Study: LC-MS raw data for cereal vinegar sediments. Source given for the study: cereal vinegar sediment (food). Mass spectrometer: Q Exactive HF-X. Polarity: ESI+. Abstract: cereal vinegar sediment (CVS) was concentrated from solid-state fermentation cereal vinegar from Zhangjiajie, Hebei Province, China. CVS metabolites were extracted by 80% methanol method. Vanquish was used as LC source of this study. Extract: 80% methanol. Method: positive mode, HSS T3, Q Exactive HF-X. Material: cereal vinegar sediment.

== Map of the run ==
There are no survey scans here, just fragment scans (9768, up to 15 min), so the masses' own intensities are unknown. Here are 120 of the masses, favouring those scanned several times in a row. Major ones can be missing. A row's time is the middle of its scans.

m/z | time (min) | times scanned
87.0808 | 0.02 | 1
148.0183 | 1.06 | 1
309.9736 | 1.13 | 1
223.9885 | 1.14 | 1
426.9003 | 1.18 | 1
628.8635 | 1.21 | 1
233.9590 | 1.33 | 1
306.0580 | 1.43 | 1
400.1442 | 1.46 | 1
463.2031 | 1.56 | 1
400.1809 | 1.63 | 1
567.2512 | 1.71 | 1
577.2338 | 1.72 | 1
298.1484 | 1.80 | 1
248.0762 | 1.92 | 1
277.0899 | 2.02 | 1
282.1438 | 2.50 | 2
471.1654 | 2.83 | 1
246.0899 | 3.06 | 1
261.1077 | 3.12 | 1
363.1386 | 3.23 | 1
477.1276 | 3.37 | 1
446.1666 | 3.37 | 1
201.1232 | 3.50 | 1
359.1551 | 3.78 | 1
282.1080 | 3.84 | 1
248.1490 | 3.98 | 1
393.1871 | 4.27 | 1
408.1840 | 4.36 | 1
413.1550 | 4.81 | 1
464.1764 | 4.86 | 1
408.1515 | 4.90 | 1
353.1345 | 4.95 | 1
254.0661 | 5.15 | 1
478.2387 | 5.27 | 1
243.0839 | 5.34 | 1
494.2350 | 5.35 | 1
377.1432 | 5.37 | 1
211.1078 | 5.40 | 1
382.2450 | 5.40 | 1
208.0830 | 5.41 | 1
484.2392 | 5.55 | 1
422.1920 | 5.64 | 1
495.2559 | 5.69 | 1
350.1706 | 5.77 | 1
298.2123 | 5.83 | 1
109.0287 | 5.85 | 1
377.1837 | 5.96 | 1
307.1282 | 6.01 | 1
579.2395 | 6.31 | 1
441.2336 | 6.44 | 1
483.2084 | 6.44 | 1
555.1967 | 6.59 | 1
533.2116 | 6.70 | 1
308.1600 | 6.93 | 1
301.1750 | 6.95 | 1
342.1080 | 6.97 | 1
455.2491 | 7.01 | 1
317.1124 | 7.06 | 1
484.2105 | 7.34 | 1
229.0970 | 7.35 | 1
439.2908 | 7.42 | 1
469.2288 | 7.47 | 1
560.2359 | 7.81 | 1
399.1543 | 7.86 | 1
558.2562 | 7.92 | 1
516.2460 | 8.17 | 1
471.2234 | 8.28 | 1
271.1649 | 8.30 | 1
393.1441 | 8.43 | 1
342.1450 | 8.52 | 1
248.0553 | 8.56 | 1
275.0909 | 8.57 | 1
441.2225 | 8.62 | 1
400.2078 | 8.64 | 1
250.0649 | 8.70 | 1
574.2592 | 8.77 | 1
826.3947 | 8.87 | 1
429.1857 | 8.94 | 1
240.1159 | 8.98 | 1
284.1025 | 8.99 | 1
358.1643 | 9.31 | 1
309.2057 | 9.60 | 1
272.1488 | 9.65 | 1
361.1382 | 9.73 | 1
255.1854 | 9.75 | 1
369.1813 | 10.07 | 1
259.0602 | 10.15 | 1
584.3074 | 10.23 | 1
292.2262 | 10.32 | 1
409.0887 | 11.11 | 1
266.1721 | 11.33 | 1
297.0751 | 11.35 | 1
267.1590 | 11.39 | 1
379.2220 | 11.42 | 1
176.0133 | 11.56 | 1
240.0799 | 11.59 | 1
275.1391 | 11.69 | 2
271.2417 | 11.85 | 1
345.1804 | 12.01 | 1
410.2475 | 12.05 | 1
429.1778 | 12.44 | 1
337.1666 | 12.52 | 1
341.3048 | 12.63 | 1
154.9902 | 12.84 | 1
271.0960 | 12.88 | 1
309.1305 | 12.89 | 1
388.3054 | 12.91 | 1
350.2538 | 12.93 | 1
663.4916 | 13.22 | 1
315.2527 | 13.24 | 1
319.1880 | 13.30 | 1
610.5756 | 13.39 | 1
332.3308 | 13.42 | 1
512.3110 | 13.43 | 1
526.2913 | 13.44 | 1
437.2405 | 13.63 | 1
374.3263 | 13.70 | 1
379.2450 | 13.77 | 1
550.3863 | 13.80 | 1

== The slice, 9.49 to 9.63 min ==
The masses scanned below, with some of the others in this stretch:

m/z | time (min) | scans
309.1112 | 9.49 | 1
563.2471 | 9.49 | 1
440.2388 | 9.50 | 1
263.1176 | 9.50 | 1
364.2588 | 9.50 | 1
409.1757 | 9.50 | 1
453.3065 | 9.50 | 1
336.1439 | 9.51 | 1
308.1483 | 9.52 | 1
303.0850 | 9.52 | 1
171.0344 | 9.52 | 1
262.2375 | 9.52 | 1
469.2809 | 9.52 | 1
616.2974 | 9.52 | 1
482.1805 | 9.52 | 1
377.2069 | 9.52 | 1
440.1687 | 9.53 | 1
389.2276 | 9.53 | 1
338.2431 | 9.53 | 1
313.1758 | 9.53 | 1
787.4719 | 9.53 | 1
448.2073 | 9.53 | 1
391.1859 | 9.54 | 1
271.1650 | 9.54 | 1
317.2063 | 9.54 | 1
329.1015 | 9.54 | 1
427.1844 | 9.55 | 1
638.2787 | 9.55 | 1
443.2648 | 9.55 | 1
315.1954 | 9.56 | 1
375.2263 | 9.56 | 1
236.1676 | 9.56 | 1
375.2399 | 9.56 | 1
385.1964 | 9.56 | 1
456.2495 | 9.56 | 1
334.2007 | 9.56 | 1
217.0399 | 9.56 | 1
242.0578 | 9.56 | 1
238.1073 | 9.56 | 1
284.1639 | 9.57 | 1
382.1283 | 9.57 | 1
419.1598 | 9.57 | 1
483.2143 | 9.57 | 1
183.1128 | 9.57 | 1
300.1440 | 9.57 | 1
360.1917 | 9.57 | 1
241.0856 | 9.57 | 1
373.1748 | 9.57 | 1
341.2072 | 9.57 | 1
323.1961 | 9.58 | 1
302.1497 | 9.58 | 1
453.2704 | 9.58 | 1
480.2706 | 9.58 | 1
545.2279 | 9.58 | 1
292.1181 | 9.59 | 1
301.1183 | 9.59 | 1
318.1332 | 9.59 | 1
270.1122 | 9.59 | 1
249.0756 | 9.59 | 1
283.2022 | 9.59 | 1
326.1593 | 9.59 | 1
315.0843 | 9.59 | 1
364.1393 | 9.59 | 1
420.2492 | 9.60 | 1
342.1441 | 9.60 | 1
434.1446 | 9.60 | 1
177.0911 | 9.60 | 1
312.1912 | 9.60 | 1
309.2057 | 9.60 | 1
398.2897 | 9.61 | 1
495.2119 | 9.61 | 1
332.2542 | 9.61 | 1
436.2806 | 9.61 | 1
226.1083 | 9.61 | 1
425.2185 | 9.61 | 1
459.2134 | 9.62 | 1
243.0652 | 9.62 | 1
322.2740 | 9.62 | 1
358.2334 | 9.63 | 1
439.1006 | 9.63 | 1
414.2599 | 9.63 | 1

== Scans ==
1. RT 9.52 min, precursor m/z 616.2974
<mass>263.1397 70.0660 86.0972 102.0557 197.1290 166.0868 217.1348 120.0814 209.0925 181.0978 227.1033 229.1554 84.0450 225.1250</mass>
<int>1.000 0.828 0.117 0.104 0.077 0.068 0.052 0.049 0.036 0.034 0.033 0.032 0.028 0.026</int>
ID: Ion formula probably C30H42N5O9+. Estimated probability 0.88.

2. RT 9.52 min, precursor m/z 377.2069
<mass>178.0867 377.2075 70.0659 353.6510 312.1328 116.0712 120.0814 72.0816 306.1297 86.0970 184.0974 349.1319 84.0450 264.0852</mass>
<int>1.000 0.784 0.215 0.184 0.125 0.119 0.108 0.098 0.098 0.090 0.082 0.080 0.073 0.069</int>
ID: Fragments with one fitting formula: 120.0814 C8H10N+, 116.0712 C5H10NO2+, 86.0970 C5H12N+, 72.0816 C4H10N+, 70.0659 C4H8N+. Commonly read as 70.0659 (proline immonium), though other structures fit. Tentative formulas, best first: C20H29N2O5+ 0.39. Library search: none.

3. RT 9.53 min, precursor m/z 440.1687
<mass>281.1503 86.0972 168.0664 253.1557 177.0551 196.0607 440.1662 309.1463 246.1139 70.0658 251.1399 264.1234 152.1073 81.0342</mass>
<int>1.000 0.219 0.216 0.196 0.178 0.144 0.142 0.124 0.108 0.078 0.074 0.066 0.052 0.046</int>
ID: Fragments with one fitting formula: 168.0664 C8H10NO3+, 152.1073 C9H14NO+, 86.0972 C5H12N+, 70.0658 C4H8N+. Commonly read as 86.0972 (leucine or isoleucine immonium), though other structures fit. Formula: undetermined. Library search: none.

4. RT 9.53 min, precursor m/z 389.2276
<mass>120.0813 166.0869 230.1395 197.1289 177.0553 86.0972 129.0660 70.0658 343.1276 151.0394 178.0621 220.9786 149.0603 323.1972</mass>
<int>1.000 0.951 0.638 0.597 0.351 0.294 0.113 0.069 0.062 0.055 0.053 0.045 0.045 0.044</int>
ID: C18H33N2O7+; most likely C18H32N2O7 as [M+H]+. No structure assigned. Estimated probability 0.77. Class: Carboxylic acids and derivatives. This scan alone may not settle the call.

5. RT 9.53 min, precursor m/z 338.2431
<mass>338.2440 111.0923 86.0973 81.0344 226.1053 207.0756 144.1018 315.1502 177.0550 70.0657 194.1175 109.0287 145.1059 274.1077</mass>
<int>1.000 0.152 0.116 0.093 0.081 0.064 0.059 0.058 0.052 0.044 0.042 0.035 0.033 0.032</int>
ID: Ion formula probably C18H32N3O3+. Estimated probability 0.56.

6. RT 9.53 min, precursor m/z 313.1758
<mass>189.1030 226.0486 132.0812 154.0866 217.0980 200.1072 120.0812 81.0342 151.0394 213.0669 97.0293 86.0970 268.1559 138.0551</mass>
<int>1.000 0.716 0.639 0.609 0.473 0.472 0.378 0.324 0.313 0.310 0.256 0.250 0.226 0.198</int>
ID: Neutral losses: CH3NO to 268.1559. Fragments with one fitting formula: 154.0866 C8H12NO2+, 132.0812 C9H10N+, 120.0812 C8H10N+, 97.0293 C5H5O2+, 81.0342 C5H5O+. Commonly read as 120.0812 (phenylalanine immonium), though other structures fit. Formula: undetermined. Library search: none.

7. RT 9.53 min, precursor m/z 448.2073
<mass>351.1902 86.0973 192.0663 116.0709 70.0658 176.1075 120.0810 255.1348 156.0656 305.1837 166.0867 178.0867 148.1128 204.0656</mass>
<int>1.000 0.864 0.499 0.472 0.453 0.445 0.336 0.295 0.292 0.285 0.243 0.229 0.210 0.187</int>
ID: Fragments with one fitting formula: 148.1128 C10H14N+, 120.0810 C8H10N+, 116.0709 C5H10NO2+, 86.0973 C5H12N+, 70.0658 C4H8N+. Commonly read as 120.0810 (phenylalanine immonium), 86.0973 (leucine or isoleucine immonium), 70.0658 (proline immonium), though other structures fit. Formula: undetermined. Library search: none.

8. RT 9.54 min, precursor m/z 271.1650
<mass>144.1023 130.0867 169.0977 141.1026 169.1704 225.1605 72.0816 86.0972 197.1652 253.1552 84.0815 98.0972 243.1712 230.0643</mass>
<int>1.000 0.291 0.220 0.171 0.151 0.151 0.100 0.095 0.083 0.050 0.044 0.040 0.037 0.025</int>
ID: The ion is C13H23N2O4+. Estimated probability 0.99. Class: Carboxylic acids and derivatives.

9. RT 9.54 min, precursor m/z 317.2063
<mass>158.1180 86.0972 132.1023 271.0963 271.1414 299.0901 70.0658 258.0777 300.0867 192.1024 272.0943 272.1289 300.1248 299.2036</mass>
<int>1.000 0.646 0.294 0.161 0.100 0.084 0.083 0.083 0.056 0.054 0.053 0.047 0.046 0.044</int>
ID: C15H29N2O5+; most likely C15H28N2O5 as [M+H]+. No structure assigned. Estimated probability 0.99. Class: Carboxylic acids and derivatives.

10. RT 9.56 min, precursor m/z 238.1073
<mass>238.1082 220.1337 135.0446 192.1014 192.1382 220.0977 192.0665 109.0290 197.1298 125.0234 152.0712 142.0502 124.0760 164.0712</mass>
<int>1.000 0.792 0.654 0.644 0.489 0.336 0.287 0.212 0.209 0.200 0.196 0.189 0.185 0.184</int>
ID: Neutral losses: H2O to 220.0977, C2H6O to 192.0665. Ion formula probably C12H16NO4+. Estimated probability 0.86.

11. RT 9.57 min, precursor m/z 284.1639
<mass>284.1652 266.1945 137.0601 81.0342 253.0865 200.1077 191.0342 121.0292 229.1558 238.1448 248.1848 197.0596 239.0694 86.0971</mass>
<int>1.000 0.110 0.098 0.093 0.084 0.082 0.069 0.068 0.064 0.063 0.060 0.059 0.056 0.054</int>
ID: Fragments with one fitting formula: 86.0971 C5H12N+, 81.0342 C5H5O+. Commonly read as 86.0971 (leucine or isoleucine immonium), though other structures fit. Formula: undetermined. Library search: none.

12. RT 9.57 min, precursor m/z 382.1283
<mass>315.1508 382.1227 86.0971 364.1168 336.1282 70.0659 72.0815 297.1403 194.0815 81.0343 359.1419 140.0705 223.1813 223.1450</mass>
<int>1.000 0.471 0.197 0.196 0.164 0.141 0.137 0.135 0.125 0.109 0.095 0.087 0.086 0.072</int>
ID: The ion is C21H20NO6+. This scan alone may not settle the call.

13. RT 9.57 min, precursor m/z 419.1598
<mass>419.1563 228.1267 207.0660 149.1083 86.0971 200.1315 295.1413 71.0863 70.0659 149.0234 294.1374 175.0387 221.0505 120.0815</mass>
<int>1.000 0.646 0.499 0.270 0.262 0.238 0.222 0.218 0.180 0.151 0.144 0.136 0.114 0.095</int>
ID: Fragments with one fitting formula: 149.1083 C9H13N2+, 149.0234 C8H5O3+, 86.0971 C5H12N+, 71.0863 C5H11+, 70.0659 C4H8N+. Commonly read as 149.0234 (phthalate), 86.0971 (leucine or isoleucine immonium), 70.0659 (proline immonium), though other structures fit. Formula: undetermined. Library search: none.

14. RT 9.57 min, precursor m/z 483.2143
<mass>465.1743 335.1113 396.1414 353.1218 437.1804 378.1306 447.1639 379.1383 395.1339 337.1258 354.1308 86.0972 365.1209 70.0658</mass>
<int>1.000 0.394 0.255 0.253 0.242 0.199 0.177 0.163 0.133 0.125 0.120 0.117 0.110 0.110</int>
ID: Fragments with one fitting formula: 86.0972 C5H12N+, 70.0658 C4H8N+. Formula: undetermined. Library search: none.

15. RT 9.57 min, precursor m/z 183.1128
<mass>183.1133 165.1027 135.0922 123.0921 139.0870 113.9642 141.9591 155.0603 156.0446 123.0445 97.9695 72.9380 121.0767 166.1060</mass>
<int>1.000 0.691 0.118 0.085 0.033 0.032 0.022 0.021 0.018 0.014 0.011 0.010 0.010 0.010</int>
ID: The ion is C9H15N2O2+. Estimated probability 0.99.

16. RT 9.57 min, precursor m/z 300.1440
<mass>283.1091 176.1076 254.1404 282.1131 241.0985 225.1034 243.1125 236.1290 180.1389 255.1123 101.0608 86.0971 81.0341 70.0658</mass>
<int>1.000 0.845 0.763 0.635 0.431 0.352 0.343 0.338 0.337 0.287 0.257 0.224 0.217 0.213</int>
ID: Neutral losses: CH2O2 to 254.1404, CH2O2 + H2O to 236.1290. Ion formula probably C14H22NO6+. Estimated probability 0.88.

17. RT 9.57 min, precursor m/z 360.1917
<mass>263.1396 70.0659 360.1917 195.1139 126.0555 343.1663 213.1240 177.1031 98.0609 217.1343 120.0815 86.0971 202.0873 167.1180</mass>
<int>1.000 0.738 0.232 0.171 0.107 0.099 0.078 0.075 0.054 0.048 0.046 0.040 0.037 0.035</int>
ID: Tentatively Pro-Pro-Phe, O=C(O)C(Cc1ccccc1)NC(=O)C1CCCN1C(=O)C1CCCN1 or a related isomer (C19H25N3O4, [M+H]+). Estimated probability 0.52. Class: Polypeptides.
Chance of each structure for C19H25N3O4 [M+H]+: Pro-Pro-Phe, O=C(O)C(Cc1ccccc1)NC(=O)C1CCCN1C(=O)C1CCCN1, p=0.23; none of these, p=0.77

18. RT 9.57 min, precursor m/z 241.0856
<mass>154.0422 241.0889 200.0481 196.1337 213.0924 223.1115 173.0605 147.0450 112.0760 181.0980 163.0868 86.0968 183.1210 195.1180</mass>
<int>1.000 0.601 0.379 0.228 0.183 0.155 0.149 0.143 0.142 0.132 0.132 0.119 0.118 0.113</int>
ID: Neutral losses: CO to 213.0924. Fragments with one fitting formula: 163.0868 C9H11N2O+, 112.0760 C6H10NO+, 86.0968 C5H12N+. Formula: undetermined. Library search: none.

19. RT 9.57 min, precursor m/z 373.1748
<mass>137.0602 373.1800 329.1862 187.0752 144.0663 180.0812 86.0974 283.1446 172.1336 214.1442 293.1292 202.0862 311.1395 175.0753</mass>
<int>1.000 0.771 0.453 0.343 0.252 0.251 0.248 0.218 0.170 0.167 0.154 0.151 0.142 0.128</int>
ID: Neutral losses: CO2 to 329.1862. Fragments with one fitting formula: 172.1336 C9H18NO2+, 144.0663 C6H10NO3+. Formula: undetermined. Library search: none.

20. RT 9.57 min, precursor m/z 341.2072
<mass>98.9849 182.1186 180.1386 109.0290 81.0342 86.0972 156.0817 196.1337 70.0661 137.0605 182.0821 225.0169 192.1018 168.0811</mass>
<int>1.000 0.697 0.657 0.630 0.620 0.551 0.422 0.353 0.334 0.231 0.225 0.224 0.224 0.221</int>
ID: Ion formula probably C17H29N2O5+. This ion alone may not settle the call. Estimated probability 0.84.

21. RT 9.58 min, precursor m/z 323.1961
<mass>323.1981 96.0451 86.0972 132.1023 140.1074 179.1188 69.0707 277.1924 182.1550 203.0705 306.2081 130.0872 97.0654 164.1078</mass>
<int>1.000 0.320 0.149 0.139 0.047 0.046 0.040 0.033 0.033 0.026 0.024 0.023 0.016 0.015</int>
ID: The ion is C17H27N2O4+. Estimated probability 0.98. Class: Carboxylic acids and derivatives.

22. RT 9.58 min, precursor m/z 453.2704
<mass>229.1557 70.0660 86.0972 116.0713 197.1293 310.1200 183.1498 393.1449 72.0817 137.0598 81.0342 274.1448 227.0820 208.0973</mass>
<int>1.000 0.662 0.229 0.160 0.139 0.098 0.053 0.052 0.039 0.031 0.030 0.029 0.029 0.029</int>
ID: C22H37N4O6+; most likely C22H36N4O6 as [M+H]+. No structure assigned. Estimated probability 0.83.

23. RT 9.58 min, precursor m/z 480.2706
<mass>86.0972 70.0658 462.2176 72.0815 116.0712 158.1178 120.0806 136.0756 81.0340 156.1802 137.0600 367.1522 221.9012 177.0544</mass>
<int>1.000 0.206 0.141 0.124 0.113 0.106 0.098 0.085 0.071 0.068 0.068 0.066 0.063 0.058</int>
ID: Fragments with one fitting formula: 158.1178 C8H16NO2+, 116.0712 C5H10NO2+, 86.0972 C5H12N+, 72.0815 C4H10N+, 70.0658 C4H8N+. Commonly read as 86.0972 (leucine or isoleucine immonium), 70.0658 (proline immonium), though other structures fit. Formula: undetermined. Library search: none.

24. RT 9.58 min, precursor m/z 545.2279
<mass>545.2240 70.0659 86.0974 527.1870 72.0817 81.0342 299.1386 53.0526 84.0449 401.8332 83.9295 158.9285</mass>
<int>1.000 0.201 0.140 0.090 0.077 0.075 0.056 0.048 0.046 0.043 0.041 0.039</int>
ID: Fragments with one fitting formula: 84.0449 C4H6NO+, 81.0342 C5H5O+, 70.0659 C4H8N+. Commonly read as 84.0449 (glutamate or glutamine fragment), 70.0659 (proline immonium), though other structures fit. Formula: undetermined. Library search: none.

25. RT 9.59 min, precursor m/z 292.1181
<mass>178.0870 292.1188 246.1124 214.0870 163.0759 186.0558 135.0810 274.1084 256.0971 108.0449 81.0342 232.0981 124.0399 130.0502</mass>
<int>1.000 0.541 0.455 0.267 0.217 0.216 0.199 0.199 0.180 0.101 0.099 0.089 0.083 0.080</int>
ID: The ion is C15H18NO5+. Estimated probability 1.00.

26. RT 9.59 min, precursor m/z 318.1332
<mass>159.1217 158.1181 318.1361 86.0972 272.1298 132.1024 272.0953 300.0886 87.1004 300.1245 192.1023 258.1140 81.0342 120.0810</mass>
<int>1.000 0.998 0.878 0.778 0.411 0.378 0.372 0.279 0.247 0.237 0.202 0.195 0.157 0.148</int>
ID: Neutral losses: H2O to 300.1245, CH2O2 to 272.1298, C2H4O2 to 258.1140. Ion formula probably C17H20NO5+.

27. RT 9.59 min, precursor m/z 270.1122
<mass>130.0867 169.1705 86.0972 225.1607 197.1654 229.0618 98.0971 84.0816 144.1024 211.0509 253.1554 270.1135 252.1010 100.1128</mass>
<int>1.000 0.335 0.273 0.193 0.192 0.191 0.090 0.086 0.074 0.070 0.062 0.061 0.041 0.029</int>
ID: Ion formula probably C16H16NO3+.

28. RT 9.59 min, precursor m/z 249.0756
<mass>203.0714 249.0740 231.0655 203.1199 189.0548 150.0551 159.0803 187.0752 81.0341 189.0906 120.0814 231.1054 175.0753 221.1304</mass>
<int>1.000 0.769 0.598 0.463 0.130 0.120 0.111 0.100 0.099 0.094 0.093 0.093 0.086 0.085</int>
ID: Neutral losses: H2O to 231.0655, CH2O2 to 203.0714, C2H4O2 to 189.0548. Fragments with one fitting formula: 81.0341 C5H5O+. Formula: undetermined. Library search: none.

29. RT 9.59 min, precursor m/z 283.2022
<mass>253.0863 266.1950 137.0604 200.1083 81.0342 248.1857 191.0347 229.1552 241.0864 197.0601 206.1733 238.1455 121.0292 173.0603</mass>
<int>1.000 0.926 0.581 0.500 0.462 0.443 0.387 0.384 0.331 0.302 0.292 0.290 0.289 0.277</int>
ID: Neutral losses: C2H7N to 238.1455. Fragments with one fitting formula: 137.0604 C8H9O2+, 81.0342 C5H5O+. Formula: undetermined. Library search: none.

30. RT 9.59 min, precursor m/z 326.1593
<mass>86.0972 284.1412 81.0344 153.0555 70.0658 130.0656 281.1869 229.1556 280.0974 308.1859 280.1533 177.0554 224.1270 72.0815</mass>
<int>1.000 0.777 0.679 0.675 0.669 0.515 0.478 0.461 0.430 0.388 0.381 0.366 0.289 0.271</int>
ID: Ion formula probably C16H24NO6+. Estimated probability 0.89.

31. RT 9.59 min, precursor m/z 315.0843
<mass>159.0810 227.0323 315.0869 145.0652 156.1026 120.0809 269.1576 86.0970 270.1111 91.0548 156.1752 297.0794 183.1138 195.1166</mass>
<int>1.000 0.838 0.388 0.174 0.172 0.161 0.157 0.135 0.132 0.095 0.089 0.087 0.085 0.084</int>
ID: Fragments with one fitting formula: 156.1026 C8H14NO2+, 120.0809 C8H10N+, 91.0548 C7H7+, 86.0970 C5H12N+. Commonly read as 120.0809 (phenylalanine immonium), though other structures fit. Formula: undetermined. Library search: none.

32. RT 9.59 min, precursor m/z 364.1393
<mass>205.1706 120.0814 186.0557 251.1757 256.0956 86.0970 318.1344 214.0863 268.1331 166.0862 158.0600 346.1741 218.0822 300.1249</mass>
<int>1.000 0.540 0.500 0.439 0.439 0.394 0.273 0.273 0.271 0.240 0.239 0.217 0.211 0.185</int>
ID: Neutral losses: CH2O2 to 318.1344, CH2O2 + H2O to 300.1249, C6H10O4 to 218.0822. C18H22NO7+; most likely C18H21NO7 as [M+H]+. No structure assigned. Estimated probability 0.83.

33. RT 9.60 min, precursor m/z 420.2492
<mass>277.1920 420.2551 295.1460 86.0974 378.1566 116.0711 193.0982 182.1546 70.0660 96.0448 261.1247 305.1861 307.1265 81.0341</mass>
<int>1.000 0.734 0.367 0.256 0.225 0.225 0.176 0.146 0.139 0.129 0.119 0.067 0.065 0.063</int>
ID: Fragments with one fitting formula: 116.0711 C5H10NO2+, 96.0448 C5H6NO+, 81.0341 C5H5O+. Tentative formulas, best first: C22H34N3O5+ 0.10. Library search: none.

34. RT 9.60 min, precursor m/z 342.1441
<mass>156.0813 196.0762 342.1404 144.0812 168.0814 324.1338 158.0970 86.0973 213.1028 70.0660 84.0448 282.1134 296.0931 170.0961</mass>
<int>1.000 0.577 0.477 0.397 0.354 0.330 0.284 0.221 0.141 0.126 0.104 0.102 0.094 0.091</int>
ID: C18H20N3O4+; most likely C18H19N3O4 as [M+H]+. No structure assigned. Estimated probability 0.84.

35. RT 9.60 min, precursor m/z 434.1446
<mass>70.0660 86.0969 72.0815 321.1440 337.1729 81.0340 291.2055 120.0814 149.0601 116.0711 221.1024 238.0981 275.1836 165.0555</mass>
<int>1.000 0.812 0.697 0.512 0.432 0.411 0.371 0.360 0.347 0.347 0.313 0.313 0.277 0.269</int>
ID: Fragments with one fitting formula: 120.0814 C8H10N+, 116.0711 C5H10NO2+, 86.0969 C5H12N+, 81.0340 C5H5O+, 72.0815 C4H10N+. Commonly read as 120.0814 (phenylalanine immonium), 86.0969 (leucine or isoleucine immonium), though other structures fit. Formula: undetermined. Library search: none.

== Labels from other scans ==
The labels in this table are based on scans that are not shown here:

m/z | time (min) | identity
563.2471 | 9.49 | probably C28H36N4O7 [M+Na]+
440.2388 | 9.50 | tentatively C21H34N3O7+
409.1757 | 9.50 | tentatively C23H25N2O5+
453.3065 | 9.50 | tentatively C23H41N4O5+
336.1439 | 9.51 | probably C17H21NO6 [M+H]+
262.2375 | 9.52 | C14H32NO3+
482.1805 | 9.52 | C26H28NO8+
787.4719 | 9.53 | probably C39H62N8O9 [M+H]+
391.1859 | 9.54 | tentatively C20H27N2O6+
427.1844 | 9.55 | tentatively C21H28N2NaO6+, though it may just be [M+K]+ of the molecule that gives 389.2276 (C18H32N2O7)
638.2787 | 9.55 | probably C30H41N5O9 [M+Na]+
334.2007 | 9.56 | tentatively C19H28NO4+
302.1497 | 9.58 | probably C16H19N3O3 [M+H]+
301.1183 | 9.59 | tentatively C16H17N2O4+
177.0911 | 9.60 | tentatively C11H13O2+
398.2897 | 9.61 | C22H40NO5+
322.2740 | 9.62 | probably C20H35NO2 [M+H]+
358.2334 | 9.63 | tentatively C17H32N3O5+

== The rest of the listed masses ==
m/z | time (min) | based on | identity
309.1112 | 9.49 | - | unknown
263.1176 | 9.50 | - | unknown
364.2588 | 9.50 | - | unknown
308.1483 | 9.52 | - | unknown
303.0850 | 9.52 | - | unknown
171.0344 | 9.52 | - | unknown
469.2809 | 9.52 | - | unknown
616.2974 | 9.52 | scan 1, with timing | probably [M+H]+ of the molecule that gives 638.2787 (C30H41N5O9)
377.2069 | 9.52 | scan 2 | unknown
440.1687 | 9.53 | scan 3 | unknown
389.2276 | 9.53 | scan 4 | probably C18H32N2O7 [M+H]+
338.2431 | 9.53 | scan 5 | tentatively C18H32N3O3+
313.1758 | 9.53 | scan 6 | unknown
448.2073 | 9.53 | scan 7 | unknown
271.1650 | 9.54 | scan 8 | C13H23N2O4+
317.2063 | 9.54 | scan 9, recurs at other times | probably C15H28N2O5 [M+H]+ (perhaps background, or a peak's tail)
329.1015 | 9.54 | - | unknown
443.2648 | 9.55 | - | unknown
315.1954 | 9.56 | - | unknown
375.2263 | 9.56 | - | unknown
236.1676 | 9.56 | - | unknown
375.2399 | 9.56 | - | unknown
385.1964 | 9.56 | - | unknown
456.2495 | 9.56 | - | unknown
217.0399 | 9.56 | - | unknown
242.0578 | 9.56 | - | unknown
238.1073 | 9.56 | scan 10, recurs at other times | tentatively C12H16NO4+ (perhaps background, or a peak's tail)
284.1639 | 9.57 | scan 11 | unknown
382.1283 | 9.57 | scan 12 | probably C21H20NO6+
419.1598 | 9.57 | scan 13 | unknown
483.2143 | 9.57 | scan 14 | unknown
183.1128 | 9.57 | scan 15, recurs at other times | C9H15N2O2+ (perhaps background, or a peak's tail)
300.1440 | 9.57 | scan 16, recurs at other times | tentatively C14H22NO6+ (perhaps background, or a peak's tail)
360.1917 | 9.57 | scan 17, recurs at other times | tentatively Pro-Pro-Phe or an isomer, C19H25N3O4 [M+H]+ (perhaps background, or a peak's tail)
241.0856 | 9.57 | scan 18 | unknown
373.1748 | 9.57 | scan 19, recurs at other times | unknown (perhaps background, or a peak's tail)
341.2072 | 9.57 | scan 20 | tentatively C17H29N2O5+
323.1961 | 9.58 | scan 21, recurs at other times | C17H27N2O4+ (perhaps background, or a peak's tail)
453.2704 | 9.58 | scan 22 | probably C22H36N4O6 [M+H]+
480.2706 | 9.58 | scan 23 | unknown
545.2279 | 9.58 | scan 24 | unknown
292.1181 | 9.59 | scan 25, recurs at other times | C15H18NO5+ (perhaps background, or a peak's tail)
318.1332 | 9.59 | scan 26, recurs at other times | tentatively C17H20NO5+ (perhaps background, or a peak's tail)
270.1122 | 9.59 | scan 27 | tentatively C16H16NO3+
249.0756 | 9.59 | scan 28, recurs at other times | unknown (perhaps background, or a peak's tail)
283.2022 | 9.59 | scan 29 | unknown
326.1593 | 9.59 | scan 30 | tentatively C16H24NO6+
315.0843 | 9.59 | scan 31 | unknown
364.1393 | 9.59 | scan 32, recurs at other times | probably C18H21NO7 [M+H]+ (perhaps background, or a peak's tail)
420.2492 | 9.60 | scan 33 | unknown
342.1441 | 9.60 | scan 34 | probably C18H19N3O4 [M+H]+
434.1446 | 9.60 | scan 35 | unknown
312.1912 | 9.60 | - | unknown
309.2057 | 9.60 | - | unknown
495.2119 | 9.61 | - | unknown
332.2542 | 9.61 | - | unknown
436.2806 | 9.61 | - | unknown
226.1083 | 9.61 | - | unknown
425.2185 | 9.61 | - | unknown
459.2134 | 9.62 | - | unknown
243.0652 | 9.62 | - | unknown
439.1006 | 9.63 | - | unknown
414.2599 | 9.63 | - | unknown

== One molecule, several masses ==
- At 9.55 min, 2 masses probably come from one molecule, C30H41N5O9: 638.2787 [M+Na]+ and 616.2974 [M+H]+.